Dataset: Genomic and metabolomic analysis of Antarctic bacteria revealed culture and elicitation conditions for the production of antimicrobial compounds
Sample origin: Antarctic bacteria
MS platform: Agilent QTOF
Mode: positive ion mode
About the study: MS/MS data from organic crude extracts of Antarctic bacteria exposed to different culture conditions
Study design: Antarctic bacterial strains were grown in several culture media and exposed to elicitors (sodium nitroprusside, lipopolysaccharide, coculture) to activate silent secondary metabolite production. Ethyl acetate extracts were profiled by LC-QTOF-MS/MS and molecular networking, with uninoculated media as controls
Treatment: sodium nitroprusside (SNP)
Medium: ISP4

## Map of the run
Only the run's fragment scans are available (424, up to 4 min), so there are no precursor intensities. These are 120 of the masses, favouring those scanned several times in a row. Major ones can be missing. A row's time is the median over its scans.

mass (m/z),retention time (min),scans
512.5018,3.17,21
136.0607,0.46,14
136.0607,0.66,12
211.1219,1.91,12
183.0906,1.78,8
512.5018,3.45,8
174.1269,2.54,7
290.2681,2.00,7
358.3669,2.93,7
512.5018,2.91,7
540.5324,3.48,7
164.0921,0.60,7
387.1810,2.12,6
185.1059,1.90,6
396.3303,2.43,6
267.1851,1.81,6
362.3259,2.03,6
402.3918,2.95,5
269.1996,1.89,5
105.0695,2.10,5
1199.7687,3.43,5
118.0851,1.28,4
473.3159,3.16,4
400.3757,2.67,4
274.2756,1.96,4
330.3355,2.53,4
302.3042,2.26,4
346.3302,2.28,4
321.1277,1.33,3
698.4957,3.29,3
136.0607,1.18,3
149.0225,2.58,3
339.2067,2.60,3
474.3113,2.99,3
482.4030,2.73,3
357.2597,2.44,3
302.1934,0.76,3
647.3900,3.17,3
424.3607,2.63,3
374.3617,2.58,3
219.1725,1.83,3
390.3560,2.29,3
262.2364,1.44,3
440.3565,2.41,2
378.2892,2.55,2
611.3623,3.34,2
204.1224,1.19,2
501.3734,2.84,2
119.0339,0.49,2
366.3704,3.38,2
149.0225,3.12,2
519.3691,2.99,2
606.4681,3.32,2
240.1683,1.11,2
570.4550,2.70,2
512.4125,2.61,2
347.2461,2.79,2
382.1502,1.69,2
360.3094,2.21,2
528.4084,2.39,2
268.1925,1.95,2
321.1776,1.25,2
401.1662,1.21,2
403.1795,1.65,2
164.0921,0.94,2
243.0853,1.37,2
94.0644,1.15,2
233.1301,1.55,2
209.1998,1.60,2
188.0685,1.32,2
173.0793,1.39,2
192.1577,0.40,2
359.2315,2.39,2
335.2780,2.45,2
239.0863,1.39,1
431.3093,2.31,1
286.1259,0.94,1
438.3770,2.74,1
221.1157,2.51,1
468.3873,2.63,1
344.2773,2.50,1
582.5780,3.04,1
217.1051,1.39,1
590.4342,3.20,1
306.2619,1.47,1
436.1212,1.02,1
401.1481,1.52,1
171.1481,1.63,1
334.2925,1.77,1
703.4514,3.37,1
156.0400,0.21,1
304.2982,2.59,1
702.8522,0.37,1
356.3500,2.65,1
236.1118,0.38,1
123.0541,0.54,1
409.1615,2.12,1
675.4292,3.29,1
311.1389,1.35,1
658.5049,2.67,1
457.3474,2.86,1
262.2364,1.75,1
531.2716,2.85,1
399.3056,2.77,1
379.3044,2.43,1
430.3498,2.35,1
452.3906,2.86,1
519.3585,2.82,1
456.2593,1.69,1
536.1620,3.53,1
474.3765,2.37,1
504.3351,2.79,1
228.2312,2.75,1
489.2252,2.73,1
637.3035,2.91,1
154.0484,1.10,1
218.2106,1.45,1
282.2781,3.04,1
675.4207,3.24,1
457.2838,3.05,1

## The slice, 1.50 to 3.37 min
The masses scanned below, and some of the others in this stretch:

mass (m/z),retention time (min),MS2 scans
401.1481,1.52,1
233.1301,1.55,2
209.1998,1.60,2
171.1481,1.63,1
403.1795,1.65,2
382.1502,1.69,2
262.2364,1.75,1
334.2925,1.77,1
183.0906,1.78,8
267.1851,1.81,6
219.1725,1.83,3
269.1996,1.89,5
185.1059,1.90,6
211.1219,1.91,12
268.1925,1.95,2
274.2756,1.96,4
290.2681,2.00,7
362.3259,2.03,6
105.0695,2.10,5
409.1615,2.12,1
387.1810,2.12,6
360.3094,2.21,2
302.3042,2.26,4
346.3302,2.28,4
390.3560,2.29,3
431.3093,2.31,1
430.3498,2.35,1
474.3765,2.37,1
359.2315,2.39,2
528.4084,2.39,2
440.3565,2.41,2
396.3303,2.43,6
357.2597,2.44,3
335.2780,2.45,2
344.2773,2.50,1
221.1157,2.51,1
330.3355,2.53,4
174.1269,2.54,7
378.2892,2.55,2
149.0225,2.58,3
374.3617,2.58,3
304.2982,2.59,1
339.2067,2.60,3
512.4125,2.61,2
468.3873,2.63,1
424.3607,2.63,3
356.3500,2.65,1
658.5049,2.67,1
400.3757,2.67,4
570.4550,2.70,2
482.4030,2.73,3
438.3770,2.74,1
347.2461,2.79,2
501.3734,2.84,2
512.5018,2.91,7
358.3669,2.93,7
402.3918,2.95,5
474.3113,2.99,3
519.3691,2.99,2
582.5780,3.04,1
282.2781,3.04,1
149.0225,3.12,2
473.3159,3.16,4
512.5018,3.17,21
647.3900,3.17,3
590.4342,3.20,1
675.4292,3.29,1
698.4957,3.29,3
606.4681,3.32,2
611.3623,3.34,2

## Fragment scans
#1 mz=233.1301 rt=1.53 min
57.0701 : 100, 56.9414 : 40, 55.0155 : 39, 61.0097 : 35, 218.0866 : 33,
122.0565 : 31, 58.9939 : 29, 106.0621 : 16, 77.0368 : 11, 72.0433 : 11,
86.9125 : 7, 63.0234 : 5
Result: Fragments with one fitting formula: 72.0433 C3H6NO+, 63.0234 C5H3+, 57.0701 C4H9+. Formula: undetermined. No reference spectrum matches.

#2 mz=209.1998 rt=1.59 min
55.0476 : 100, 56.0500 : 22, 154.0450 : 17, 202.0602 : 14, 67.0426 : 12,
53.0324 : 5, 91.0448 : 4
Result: Ion formula probably C13H25N2+. This scan alone may not settle the call. Some main peaks are unassigned, so the spectrum may be mixed.

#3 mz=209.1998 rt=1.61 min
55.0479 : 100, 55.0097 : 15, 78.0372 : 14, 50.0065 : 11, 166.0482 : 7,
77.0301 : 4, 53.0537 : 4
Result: Ion formula probably C13H25N2+. This scan alone may not settle the call. Some main peaks are unassigned, so the spectrum may be mixed.

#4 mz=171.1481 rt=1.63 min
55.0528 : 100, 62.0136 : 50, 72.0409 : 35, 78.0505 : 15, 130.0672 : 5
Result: Likely formula C9H18N2O ([M+H]+, ion C9H19N2O+). This scan alone may not settle the call. Estimated probability 0.87.
Chance of each structure for C9H18N2O [M+H]+: 1-Cyclohexyl-3-ethylurea, CCNC(=O)NC1CCCCC1 (0.23) | 3-Cyclohexyl-1,1-dimethylurea, CN(C)C(=O)NC1CCCCC1 (0.07) | none of these (0.70)
Peak formulas, by exact mass: 55.0528 C4H7+ (C5H12N2O lost)

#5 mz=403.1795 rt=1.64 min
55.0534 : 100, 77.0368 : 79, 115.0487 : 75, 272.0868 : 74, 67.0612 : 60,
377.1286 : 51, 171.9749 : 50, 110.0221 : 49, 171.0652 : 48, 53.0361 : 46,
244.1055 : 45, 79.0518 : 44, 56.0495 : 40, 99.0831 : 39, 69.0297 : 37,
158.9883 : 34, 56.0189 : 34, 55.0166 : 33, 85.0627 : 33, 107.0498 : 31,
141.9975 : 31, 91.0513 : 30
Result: Fragments with one fitting formula: 115.0487 C4H7N2O2+, 56.0495 C3H6N+, 55.0534 C4H7+, 55.0166 C3H3O+. Formula: undetermined. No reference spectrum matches.

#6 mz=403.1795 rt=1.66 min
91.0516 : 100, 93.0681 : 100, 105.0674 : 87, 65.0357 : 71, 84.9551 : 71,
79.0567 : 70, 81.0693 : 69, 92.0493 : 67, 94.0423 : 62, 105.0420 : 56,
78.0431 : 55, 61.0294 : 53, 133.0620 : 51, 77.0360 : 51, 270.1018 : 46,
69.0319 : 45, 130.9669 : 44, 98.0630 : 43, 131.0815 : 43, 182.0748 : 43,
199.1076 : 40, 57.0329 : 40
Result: Fragments with one fitting formula: 92.0493 C6H6N+, 61.0294 C2H5O2+, 57.0329 C3H5O+. Formula: undetermined. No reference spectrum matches.

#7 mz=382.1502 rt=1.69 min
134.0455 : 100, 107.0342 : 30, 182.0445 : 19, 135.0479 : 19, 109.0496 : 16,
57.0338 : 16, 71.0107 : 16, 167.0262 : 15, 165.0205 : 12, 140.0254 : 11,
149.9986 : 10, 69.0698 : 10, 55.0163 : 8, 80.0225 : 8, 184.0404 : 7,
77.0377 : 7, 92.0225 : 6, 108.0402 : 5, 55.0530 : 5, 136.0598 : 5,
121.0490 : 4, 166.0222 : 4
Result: [M+H]+ of C16H23N5O4S; best candidate, uncertain: CSc1nc(NCC=C(C)C)c2ncn(C3OC(CO)C(O)C3O)c2n1. Estimated probability 0.62.
Chance of each structure for C16H23N5O4S [M+H]+: CSc1nc(NCC=C(C)C)c2ncn(C3OC(CO)C(O)C3O)c2n1 (0.62) | none of these (0.38)
Peak formulas, by exact mass: 55.0530 C4H7+ | 57.0338 C3H5O+ | 69.0698 C5H9+ | 77.0377 C6H5+ | 80.0225 C3H2N3+ | 92.0225 C4H2N3+ | 165.0205 C5H9O4S+ | 167.0262 C7H7N2OS+

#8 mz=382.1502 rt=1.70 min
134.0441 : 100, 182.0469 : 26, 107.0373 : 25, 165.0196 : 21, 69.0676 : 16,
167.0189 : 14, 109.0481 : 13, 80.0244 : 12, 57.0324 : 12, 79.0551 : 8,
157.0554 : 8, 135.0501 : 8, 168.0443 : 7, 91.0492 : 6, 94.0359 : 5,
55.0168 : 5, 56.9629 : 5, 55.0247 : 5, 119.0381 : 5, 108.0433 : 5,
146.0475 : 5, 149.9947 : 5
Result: [M+H]+ of C16H23N5O4S; best candidate, uncertain: CSc1nc(NCC=C(C)C)c2ncn(C3OC(CO)C(O)C3O)c2n1. Estimated probability 0.61.
Chance of each structure for C16H23N5O4S [M+H]+: CSc1nc(NCC=C(C)C)c2ncn(C3OC(CO)C(O)C3O)c2n1 (0.61) | none of these (0.39)
Peak formulas, by exact mass: 55.0168 C3H3O+ | 57.0324 C3H5O+ | 79.0551 C6H7+ | 80.0244 C3H2N3+ | 91.0492 C2H7N2O2+ | 167.0189 C5H3N4O3+

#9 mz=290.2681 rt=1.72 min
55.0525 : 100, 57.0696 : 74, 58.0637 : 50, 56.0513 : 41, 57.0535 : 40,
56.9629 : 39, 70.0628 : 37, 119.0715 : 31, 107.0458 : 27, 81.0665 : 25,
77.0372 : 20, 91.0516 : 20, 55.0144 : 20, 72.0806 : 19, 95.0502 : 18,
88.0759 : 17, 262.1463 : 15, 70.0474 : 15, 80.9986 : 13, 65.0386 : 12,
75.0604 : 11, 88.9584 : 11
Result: Ion formula probably C16H36NO3+.

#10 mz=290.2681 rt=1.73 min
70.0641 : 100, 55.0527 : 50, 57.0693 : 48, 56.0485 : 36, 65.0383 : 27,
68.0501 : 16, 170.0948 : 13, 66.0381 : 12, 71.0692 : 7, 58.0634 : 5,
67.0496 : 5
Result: Tentatively 2-[decyl-[2-(2-hydroxyethoxy)ethyl]amino]ethanol, CCCCCCCCCCN(CCO)CCOCCO or a related isomer (C16H35NO3, [M+H]+). Estimated probability 0.51.
Chance of each structure for C16H35NO3 [M+H]+: 2-[decyl-[2-(2-hydroxyethoxy)ethyl]amino]ethanol, CCCCCCCCCCN(CCO)CCOCCO (0.43) | 2-[2-decoxyethyl(2-hydroxyethyl)amino]ethanol, CCCCCCCCCCOCCN(CCO)CCO (0.30) | none of these (0.27)
Peak formulas, by exact mass: 55.0527 C4H7+ | 56.0485 C3H6N+ | 57.0693 C4H9+ | 58.0634 C3H8N+ | 65.0383 C5H5+ | 68.0501 C4H6N+ | 70.0641 C4H8N+

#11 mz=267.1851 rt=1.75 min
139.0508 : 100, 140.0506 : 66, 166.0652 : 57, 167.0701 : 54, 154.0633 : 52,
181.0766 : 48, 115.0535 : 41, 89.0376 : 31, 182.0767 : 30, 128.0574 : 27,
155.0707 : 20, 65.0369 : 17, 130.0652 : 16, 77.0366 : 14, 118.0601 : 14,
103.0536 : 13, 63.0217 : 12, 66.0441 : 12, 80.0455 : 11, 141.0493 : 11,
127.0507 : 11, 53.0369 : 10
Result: Reads as calcium adduct ion (CaC14H29NO+). Estimated probability 0.55.

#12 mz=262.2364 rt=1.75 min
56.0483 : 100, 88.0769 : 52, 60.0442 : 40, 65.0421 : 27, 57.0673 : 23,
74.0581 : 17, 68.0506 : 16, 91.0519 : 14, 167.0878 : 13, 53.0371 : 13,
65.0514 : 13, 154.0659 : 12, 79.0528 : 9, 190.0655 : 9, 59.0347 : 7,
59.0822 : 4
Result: Fragments with one fitting formula: 88.0769 C4H10NO+, 60.0442 C2H6NO+, 56.0483 C3H6N+. Ranked ion formulas (unconfirmed): C14H32NO3+, score 0.48. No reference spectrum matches.

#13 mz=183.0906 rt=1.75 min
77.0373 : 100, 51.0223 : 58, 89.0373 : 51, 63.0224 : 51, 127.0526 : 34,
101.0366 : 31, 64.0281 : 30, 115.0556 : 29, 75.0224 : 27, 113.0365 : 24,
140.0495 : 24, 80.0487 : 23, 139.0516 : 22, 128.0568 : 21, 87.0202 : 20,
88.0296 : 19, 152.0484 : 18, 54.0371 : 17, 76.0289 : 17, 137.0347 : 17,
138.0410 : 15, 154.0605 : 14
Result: Likely formula C12H10N2 ([M+H]+, ion C12H11N2+). Estimated probability 0.96.
Chance of each structure for C12H10N2 [M+H]+: 5,10-dihydrophenazine, c1ccc2c(c1)Nc1ccccc1N2 (0.07) | 9H-carbazol-3-amine, Nc1ccc2[nH]c3ccccc3c2c1 (0.05) | none of these (0.88)
Peak formulas, by exact mass: 51.0223 C4H3+ (C8H8N2 lost) | 63.0224 C5H3+ (C7H8N2 lost) | 77.0373 C6H5+ (C6H6N2 lost) | 80.0487 C5H6N+ (C7H5N lost) | 89.0373 C7H5+ (C5H6N2 lost) | 127.0526 C10H7+ (C2H4N2 lost) | 140.0495 C10H6N+ (C2H5N lost) | 152.0484 C11H6N+ (CH5N lost)

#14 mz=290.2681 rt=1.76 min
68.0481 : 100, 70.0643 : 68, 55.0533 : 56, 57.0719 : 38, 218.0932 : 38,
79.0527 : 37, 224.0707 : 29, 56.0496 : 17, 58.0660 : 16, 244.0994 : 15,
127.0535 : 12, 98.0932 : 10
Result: Ion formula probably C16H36NO3+. Estimated probability 0.61.
Chance of each structure for C16H32O3 [M+NH4]+: Hexadecanoic acid, 8-hydroxy-, (S)-, CCCCCCCCC(O)CCCCCCC(=O)O (0.04) | 16-hydroxypalmitic acid, O=C(O)CCCCCCCCCCCCCCCO (0.04) | 8-hydroxyoctyl octanoate, CCCCCCCC(=O)OCCCCCCCCO (in silico) (0.03) | none of these (0.89)
Peak formulas, by exact mass: 55.0533 C4H7+ | 56.0496 C3H6N+ | 58.0660 C3H8N+ | 68.0481 C4H6N+ | 70.0643 C4H8N+ | 79.0527 C6H7+

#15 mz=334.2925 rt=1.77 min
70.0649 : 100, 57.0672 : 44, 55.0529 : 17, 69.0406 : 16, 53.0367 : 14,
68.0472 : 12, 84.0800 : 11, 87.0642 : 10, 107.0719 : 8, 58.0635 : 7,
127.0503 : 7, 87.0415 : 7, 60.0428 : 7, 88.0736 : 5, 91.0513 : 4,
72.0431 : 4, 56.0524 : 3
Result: Fragments with one fitting formula: 84.0800 C5H10N+, 70.0649 C4H8N+, 60.0428 C2H6NO+, 58.0635 C3H8N+, 55.0529 C4H7+. Commonly read as 70.0649 (proline immonium), though other structures fit. Formula: undetermined. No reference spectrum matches.

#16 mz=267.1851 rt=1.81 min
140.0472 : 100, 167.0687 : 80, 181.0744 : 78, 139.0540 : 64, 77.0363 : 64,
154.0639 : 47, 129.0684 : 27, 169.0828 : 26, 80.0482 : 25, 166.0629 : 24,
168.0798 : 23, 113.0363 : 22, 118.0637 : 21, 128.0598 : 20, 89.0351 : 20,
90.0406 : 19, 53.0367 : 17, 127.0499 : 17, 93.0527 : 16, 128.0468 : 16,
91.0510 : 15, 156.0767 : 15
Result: Reads as calcium adduct ion (CaC14H29NO+). Estimated probability 0.55.

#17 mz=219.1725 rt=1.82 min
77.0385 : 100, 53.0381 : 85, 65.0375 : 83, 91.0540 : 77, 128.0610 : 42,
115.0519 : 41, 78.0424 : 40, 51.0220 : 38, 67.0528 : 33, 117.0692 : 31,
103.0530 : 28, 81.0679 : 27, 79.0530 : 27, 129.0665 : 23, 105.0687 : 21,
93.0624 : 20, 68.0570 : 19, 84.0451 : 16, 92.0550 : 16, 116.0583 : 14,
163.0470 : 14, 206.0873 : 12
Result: Composition C15H23O+; not identified further. Estimated probability 0.99.
Peak formulas, by exact mass: 51.0220 C4H3+ (C11H20O lost) | 53.0381 C4H5+ (C11H18O lost) | 65.0375 C5H5+ (C10H18O lost) | 67.0528 C5H7+ (C10H16O lost) | 77.0385 C6H5+ (C9H18O lost) | 79.0530 C6H7+ (C9H16O lost) | 91.0540 C7H7+ (C8H16O lost) | 103.0530 C8H7+ (C7H16O lost) | 105.0687 C8H9+ (C7H14O lost) | 117.0692 C9H9+ (C6H14O lost)

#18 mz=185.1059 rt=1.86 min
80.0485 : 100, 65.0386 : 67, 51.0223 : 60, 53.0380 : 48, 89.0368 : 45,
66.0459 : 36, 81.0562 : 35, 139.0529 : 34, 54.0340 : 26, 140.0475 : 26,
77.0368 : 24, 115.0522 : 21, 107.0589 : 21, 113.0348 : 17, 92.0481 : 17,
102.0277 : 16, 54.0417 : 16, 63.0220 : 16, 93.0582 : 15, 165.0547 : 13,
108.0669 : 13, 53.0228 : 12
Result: Likely formula C12H12N2 ([M+H]+, ion C12H13N2+). Estimated probability 0.98.
Peak formulas, by exact mass: 51.0223 C4H3+ (C8H10N2 lost) | 53.0380 C4H5+ (C8H8N2 lost) | 54.0340 C3H4N+ (C9H9N lost) | 63.0220 C5H3+ (C7H10N2 lost) | 65.0386 C5H5+ (C7H8N2 lost) | 77.0368 C6H5+ (C6H8N2 lost) | 80.0485 C5H6N+ (C7H7N lost) | 89.0368 C7H5+ (C5H8N2 lost) | 92.0481 C6H6N+ (C6H7N lost) | 107.0589 C6H7N2+ (C6H6 lost) | 139.0529 C11H7+ (CH6N2 lost) | 140.0475 C10H6N+ (C2H7N lost)

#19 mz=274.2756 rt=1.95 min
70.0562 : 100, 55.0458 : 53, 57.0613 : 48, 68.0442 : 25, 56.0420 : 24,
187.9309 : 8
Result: Composition C16H36NO2+; not identified further. This scan alone may not settle the call. Some main peaks are unassigned, so the spectrum may be mixed.

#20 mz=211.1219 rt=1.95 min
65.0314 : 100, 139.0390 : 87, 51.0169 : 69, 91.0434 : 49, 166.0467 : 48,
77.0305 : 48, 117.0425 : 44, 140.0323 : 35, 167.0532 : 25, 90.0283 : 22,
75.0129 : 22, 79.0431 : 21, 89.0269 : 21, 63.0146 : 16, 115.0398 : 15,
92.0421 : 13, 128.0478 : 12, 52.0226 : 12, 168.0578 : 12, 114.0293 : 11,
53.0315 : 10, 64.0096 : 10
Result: Ion formula probably C14H15N2+. This scan alone may not settle the call. Some main peaks are unassigned, so the spectrum may be mixed.

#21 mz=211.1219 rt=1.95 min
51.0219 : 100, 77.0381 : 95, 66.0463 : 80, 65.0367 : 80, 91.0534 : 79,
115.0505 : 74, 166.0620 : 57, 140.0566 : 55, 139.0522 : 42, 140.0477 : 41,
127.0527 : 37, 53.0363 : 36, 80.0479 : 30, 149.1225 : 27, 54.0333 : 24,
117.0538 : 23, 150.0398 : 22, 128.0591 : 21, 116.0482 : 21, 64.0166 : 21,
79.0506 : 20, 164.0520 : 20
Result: Ion formula probably C14H15N2+. Estimated probability 0.58.
Peak formulas, by exact mass: 51.0219 C4H3+ (C10H12N2 lost) | 54.0333 C3H4N+ (C11H11N lost) | 64.0166 C4H2N+ (C10H13N lost) | 77.0381 C6H5+ (C8H10N2 lost) | 80.0479 C5H6N+ (C9H9N lost) | 91.0534 C7H7+ (C7H8N2 lost) | 116.0482 C8H6N+ (C6H9N lost) | 127.0527 C10H7+ (C4H8N2 lost) | 139.0522 C11H7+ (C3H8N2 lost) | 140.0477 C10H6N+ (C4H9N lost)

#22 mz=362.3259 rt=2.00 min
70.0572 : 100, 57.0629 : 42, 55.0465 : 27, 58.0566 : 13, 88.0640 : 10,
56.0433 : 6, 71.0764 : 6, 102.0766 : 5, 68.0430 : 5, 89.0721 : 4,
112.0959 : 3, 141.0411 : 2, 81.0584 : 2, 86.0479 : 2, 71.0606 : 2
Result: Ion formula probably C20H44NO4+. This scan alone may not settle the call. Some main peaks are unassigned, so the spectrum may be mixed.

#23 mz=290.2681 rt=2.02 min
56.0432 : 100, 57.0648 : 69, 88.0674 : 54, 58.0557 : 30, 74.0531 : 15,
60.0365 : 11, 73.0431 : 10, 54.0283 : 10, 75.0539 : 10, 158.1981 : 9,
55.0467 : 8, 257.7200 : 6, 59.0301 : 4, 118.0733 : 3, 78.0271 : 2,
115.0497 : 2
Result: Ion formula probably C16H36NO3+. This ion alone may not settle the call. Some main peaks are unassigned, so the spectrum may be mixed.

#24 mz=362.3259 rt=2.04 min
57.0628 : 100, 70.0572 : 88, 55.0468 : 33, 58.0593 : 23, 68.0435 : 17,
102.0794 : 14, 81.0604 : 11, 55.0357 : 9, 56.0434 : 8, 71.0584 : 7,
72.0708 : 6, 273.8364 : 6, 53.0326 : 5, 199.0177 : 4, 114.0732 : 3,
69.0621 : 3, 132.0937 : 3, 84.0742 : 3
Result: Ion formula probably C20H44NO4+. This scan alone may not settle the call. Some main peaks are unassigned, so the spectrum may be mixed.

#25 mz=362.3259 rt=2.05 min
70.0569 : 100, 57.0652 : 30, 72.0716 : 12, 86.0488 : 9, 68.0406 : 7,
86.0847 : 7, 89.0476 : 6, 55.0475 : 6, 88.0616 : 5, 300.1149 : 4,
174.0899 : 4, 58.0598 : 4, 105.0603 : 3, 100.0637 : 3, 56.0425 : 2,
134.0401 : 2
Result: Ion formula probably C20H44NO4+. This scan alone may not settle the call. Some main peaks are unassigned, so the spectrum may be mixed.

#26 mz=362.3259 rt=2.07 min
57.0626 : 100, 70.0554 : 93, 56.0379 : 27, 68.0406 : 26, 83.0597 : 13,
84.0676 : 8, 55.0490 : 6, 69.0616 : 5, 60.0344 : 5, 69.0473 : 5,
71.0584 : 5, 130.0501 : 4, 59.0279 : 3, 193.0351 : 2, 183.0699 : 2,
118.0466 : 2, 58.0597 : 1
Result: Ion formula probably C20H44NO4+. This scan alone may not settle the call. Some main peaks are unassigned, so the spectrum may be mixed.

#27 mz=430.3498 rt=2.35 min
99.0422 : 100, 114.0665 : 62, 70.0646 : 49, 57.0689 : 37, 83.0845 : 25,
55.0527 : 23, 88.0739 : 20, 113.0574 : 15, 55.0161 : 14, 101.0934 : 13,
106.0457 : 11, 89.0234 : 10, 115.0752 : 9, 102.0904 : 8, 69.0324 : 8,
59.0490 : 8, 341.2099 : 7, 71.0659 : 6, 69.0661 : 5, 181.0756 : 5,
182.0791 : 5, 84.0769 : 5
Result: Ranked ion formulas (unconfirmed): C24H48NO5+, score 0.74. Assuming C24H48NO5+: fragment formulas: 182.0791 C9H12NO3+, 115.0752 C6H11O2+, 99.0422 C5H7O2+, 89.0234 C3H5O3+, 83.0845 C6H11+, 69.0324 C4H5O+, 59.0490 C3H7O+, 57.0689 C4H9+, 55.0527 C4H7+, 55.0161 C3H3O+. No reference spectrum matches.

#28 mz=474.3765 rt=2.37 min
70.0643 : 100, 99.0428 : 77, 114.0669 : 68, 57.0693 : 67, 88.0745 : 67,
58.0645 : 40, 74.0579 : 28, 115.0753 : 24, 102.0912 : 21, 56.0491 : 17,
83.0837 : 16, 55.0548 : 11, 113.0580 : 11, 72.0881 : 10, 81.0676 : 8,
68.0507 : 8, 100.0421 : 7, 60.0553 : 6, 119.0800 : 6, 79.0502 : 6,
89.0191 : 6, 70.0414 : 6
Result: Fragments with one fitting formula: 119.0800 C4H11N2O2+, 88.0745 C4H10NO+, 83.0837 C6H11+, 70.0643 C4H8N+, 68.0507 C4H6N+, 58.0645 C3H8N+, 57.0693 C4H9+, 56.0491 C3H6N+, 55.0548 C4H7+. Commonly read as 70.0643 (proline immonium), though other structures fit. Formula: undetermined. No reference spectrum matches.

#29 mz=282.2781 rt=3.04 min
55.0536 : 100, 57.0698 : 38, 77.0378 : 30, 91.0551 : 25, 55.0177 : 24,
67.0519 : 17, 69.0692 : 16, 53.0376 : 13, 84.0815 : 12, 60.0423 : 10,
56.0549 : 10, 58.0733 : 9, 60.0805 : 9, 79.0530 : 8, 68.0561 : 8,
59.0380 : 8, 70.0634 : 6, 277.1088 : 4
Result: Likely formula C18H35NO ([M+H]+, ion C18H36NO+). Estimated probability 0.94.
Peak formulas, by exact mass: 53.0376 C4H5+ | 55.0177 C3H3O+ | 55.0536 C4H7+ | 57.0698 C4H9+ | 60.0805 C3H10N+ | 69.0692 C5H9+ | 70.0634 C4H8N+ | 77.0378 C6H5+ | 79.0530 C6H7+ | 84.0815 C5H10N+ (C13H26O lost) | 91.0551 C7H7+

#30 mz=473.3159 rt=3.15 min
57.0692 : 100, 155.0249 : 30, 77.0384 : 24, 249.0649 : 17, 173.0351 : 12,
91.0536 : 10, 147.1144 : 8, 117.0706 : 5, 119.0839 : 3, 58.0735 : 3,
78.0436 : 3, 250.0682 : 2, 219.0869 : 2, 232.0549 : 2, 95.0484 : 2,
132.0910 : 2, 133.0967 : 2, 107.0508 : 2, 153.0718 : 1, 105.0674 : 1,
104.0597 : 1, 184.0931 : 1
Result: Composition C29H46O3P+; not identified further. Estimated probability 0.98.
Peak formulas, by exact mass: 57.0692 C4H9+ | 77.0384 C6H5+ | 91.0536 C7H7+ | 117.0706 C9H9+ | 173.0351 C7H10O3P+ | 249.0649 C13H14O3P+

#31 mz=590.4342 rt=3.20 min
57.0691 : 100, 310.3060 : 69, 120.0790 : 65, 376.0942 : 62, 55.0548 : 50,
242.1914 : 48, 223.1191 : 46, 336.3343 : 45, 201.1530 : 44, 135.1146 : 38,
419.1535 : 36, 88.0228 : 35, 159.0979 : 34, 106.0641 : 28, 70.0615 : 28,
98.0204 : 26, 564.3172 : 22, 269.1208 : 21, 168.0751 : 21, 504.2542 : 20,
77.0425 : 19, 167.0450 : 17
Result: Fragments with one fitting formula: 57.0691 C4H9+, 55.0548 C4H7+. Formula: undetermined. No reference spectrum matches.

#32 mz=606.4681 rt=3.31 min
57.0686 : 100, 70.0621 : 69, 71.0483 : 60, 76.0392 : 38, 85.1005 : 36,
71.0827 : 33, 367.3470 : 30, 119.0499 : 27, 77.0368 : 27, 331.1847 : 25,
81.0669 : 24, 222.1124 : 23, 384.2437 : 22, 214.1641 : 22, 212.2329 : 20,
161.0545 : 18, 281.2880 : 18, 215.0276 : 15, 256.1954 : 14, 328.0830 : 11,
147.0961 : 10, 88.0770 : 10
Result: Fragments with one fitting formula: 88.0770 C4H10NO+, 85.1005 C6H13+, 76.0392 C2H6NO2+, 57.0686 C4H9+. Formula: undetermined. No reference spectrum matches.

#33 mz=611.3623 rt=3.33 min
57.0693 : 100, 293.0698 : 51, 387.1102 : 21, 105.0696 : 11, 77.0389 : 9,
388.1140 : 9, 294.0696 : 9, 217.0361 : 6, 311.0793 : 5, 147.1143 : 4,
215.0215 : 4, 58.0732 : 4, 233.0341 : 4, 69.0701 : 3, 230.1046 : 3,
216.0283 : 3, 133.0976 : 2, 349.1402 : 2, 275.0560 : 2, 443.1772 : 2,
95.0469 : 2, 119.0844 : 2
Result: Likely formula C40H51O3P ([M+H]+, ion C40H52O3P+). Estimated probability 0.97.
Chance of each structure for C40H51O3P [M+H]+: CC(C)(C)c1ccc(OP(=O)(Oc2ccc(C(C)(C)C)cc2C(C)(C)C)c2ccc(-c3ccccc3)cc2)c(C(C)(C)C)c1 (0.07) | CC(C)(C)c1ccc(OP(Oc2ccccc2-c2ccccc2)Oc2ccc(C(C)(C)C)cc2C(C)(C)C)c(C(C)(C)C)c1 (in silico) (0.05) | CC(C)(C)c1ccc(OP(Oc2ccc(-c3ccccc3)cc2)Oc2ccc(C(C)(C)C)cc2C(C)(C)C)c(C(C)(C)C)c1 (in silico) (0.03) | none of these (0.85)
Peak formulas, by exact mass: 57.0693 C4H9+ | 77.0389 C6H5+ | 105.0696 C8H9+ | 311.0793 C18H16O3P+ | 387.1102 C24H20O3P+

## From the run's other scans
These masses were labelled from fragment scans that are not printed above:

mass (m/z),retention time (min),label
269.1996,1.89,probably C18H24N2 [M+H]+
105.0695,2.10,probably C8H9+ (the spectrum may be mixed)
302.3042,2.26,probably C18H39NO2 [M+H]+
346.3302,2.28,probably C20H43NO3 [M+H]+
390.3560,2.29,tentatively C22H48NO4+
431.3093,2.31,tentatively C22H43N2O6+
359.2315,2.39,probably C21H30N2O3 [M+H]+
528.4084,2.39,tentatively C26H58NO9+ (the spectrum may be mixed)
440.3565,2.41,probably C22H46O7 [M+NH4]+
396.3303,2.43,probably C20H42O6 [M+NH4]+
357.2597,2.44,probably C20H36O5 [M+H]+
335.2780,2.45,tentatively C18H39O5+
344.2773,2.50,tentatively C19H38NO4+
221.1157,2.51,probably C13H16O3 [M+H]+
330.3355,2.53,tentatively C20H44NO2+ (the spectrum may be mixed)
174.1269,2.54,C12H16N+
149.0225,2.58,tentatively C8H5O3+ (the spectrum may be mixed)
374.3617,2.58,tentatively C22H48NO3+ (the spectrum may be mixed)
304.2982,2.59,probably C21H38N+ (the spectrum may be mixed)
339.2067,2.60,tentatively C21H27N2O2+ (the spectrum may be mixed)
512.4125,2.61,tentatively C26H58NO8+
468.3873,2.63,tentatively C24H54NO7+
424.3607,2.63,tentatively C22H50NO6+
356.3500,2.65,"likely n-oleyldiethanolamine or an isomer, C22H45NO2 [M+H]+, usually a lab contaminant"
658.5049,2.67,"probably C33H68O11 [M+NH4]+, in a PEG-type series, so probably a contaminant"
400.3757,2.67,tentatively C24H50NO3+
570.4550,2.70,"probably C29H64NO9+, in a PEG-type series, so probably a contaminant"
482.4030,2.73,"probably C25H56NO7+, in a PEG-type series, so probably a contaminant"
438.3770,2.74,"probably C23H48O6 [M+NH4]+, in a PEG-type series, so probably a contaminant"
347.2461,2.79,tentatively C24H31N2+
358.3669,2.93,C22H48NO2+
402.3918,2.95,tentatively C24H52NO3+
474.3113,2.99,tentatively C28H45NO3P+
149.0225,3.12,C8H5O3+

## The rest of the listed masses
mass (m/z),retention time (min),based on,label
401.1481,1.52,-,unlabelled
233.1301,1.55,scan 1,unlabelled
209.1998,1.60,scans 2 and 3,tentatively C13H25N2+ (the spectrum may be mixed)
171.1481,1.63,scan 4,probably C9H18N2O [M+H]+
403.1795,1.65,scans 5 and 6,unlabelled
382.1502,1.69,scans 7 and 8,"tentatively CSc1nc(NCC=C(C)C)c2ncn(C3OC(CO)C(O)C3O)c2n1, C16H23N5O4S [M+H]+"
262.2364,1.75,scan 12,unlabelled
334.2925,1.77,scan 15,unlabelled
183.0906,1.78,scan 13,probably C12H10N2 [M+H]+
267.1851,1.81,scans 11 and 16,probably a calcium adduct ion
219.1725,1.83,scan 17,C15H23O+
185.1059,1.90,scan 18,probably C12H12N2 [M+H]+
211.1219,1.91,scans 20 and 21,tentatively C14H15N2+ (the spectrum may be mixed)
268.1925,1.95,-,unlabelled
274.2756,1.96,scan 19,probably C16H36NO2+ (the spectrum may be mixed)
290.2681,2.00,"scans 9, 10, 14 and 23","tentatively 2-[decyl-[2-(2-hydroxyethoxy)ethyl]amino]ethanol or an isomer, C16H35NO3 [M+H]+, usually a lab contaminant"
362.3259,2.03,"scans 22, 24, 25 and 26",tentatively C20H44NO4+ (the spectrum may be mixed)
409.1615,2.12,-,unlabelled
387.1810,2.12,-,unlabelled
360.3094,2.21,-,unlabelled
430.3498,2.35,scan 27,unlabelled
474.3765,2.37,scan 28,unlabelled
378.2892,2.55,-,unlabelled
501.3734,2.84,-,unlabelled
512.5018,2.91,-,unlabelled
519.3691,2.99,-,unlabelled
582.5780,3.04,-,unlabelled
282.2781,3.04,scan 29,probably C18H35NO [M+H]+
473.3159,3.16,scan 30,C29H46O3P+
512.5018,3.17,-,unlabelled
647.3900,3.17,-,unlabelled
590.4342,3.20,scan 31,unlabelled
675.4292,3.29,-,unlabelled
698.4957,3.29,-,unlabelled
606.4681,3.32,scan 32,unlabelled
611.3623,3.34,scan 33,probably C40H51O3P [M+H]+